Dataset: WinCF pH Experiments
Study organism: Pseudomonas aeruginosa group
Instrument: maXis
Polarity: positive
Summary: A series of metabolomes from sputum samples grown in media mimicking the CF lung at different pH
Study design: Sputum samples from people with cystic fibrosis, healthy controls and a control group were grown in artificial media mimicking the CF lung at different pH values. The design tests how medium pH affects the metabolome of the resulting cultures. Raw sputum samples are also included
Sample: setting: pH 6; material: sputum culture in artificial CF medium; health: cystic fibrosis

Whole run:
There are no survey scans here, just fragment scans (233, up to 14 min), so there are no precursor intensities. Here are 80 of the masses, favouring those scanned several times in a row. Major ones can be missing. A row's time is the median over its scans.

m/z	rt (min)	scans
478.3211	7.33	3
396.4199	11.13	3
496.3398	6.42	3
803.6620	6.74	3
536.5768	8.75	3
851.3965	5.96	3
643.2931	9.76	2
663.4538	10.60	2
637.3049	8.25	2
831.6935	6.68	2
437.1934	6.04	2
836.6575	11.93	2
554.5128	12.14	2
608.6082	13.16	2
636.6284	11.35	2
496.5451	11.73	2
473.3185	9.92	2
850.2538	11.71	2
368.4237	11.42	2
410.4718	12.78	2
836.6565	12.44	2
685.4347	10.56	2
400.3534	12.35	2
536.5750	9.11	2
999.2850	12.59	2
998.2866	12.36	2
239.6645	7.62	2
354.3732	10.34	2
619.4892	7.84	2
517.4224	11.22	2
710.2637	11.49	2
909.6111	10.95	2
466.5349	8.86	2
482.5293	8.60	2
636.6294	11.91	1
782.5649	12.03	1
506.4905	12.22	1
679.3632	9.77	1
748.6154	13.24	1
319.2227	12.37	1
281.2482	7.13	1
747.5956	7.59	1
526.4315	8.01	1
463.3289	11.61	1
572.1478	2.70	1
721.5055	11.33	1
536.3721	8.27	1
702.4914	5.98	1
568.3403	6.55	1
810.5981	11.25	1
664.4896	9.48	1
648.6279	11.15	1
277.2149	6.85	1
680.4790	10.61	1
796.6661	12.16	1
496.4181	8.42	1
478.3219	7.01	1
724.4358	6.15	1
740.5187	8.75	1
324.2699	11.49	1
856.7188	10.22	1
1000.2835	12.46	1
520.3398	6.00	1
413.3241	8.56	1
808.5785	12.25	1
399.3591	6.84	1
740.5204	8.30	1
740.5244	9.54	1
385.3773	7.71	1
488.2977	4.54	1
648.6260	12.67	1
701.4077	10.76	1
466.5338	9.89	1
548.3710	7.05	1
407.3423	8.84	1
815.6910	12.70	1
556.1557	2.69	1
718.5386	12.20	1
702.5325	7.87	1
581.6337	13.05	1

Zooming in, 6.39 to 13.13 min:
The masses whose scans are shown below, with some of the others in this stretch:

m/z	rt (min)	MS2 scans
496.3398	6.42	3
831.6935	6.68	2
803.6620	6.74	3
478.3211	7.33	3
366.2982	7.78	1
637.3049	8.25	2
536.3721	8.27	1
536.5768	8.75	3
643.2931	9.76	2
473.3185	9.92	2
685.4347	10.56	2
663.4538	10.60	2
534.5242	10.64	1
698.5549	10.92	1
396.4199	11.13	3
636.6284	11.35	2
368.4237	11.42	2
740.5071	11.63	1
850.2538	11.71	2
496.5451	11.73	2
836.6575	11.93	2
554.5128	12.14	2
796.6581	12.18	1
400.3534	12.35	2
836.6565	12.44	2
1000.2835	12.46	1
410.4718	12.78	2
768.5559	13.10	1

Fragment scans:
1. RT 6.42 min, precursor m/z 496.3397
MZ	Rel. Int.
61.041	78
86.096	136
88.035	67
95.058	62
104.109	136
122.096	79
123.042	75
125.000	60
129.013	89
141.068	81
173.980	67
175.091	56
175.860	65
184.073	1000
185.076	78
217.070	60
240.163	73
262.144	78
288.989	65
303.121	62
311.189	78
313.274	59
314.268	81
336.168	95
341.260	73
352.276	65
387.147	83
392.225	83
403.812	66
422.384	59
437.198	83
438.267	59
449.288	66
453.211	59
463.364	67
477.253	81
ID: The ion is C24H51NO7P+. Confidence 0.99. Class: Glycerophospholipids.

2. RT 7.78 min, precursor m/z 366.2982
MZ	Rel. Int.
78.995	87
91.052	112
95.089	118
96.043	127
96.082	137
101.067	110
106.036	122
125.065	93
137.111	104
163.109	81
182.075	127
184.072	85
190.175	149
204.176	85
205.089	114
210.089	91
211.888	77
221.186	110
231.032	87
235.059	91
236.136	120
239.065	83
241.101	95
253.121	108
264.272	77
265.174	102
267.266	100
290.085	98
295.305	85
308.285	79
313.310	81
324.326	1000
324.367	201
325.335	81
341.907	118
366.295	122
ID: The ion is C20H41NNaO3+. This ion alone may not settle the call. Much of the strong signal is not assigned to this ion.

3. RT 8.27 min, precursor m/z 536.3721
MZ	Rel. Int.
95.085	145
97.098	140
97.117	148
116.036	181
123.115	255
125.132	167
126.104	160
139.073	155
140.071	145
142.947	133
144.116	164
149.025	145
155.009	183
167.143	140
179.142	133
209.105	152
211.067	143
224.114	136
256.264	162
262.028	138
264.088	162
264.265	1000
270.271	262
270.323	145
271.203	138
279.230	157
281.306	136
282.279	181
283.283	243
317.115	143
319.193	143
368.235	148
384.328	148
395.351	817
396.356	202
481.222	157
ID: [M+H]+ of LPE 22:1, C27H54NO7P (rule-based lipid annotation).

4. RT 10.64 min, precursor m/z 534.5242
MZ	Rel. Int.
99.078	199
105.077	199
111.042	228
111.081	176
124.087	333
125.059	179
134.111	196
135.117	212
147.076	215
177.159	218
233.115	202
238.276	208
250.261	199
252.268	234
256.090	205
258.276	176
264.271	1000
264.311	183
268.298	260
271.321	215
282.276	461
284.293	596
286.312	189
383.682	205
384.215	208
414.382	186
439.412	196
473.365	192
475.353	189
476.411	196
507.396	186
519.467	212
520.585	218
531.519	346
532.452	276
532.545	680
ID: Best ion formula, uncertain: C35H68NO2+. Much of the strong signal is not assigned to this ion.

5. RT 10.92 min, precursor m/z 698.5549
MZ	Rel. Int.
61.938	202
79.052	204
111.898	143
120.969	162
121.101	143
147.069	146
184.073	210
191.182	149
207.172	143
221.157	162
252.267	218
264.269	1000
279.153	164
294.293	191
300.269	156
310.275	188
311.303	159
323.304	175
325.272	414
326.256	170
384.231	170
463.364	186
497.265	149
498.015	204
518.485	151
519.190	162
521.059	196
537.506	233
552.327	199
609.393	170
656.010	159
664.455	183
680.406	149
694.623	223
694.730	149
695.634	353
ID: hexosylceramide; HexCer 18:1;O2/16:1; C40H75NO8; [M+H]+. Double-bond positions are not determined.

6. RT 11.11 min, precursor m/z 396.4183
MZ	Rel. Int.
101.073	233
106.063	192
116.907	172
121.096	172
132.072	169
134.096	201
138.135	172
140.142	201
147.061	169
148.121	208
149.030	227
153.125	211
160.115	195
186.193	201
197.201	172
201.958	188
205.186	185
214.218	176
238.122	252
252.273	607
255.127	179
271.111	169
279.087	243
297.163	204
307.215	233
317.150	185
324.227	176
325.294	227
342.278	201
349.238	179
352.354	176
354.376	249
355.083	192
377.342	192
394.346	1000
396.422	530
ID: Best ion formula, uncertain: C26H54NO+. This scan alone may not settle the call. Much of the strong signal is not assigned to this ion.

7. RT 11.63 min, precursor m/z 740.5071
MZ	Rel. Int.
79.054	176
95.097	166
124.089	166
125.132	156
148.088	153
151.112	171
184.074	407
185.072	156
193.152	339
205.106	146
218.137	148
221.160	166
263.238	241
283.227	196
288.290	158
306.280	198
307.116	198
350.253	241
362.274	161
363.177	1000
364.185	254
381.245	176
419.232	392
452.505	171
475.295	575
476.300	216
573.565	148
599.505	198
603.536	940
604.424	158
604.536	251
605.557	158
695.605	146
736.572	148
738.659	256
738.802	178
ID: Small ions: 125.132 C9H17+, 79.054 C6H7+.

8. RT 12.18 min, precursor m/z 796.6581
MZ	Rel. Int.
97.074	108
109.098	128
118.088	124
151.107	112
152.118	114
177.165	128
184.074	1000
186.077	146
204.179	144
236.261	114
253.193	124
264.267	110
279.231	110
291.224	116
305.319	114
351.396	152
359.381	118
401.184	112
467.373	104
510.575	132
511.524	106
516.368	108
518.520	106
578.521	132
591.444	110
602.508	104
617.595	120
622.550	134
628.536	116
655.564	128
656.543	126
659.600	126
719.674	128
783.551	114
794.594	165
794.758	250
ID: Small ions: 151.107 C5H15N2O3+.

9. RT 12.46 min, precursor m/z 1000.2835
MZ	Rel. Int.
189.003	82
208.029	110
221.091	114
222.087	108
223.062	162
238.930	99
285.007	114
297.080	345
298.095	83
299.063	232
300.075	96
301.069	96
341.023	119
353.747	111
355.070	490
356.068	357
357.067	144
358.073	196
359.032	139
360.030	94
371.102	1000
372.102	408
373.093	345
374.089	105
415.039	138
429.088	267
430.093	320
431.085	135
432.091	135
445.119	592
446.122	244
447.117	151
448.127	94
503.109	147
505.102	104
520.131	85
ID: Reads as siloxane background ion. Confidence 0.95.

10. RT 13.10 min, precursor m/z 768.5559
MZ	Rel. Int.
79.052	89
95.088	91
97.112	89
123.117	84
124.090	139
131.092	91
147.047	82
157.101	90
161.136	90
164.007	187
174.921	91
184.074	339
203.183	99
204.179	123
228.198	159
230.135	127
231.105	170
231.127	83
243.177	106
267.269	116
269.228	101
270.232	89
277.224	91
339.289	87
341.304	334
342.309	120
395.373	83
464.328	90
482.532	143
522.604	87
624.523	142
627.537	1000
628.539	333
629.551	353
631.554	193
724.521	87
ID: The ion is C43H79NO8P+. Confidence 0.98.

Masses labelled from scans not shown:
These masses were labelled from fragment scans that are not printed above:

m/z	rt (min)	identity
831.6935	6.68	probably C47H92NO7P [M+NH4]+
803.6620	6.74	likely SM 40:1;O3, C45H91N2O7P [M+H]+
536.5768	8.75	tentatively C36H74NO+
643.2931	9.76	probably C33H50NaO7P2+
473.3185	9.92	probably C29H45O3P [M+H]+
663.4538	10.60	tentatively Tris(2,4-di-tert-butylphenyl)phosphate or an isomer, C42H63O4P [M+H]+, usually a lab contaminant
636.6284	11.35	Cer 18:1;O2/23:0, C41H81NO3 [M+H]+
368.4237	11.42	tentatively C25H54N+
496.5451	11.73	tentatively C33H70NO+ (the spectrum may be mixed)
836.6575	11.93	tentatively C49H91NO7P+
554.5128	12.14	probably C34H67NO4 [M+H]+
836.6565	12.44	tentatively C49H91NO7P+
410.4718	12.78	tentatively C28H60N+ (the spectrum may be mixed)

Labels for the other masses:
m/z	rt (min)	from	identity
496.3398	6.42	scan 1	C24H51NO7P+
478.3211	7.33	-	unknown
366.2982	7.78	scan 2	probably C20H41NNaO3+ (the spectrum may be mixed)
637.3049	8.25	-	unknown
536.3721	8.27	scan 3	LPE 22:1, C27H54NO7P [M+H]+
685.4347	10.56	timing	probably [M+Na]+ of the molecule that gives 663.4538 (tentatively Tris(2,4-di-tert-butylphenyl)phosphate or an isomer), usually a lab contaminant
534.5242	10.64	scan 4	tentatively C35H68NO2+ (the spectrum may be mixed)
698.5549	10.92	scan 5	HexCer 18:1;O2/16:1, C40H75NO8 [M+H]+
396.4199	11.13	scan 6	tentatively C26H54NO+ (the spectrum may be mixed)
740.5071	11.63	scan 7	unknown
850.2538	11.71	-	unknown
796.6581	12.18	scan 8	unknown
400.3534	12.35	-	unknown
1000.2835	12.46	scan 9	probably a siloxane background ion
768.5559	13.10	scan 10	C43H79NO8P+

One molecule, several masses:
- At 10.60 min, 2 masses probably come from one molecule, tentatively Tris(2,4-di-tert-butylphenyl)phosphate or an isomer (C42H63O4P), usually a lab contaminant: 663.4538 [M+H]+ and 685.4347 [M+Na]+.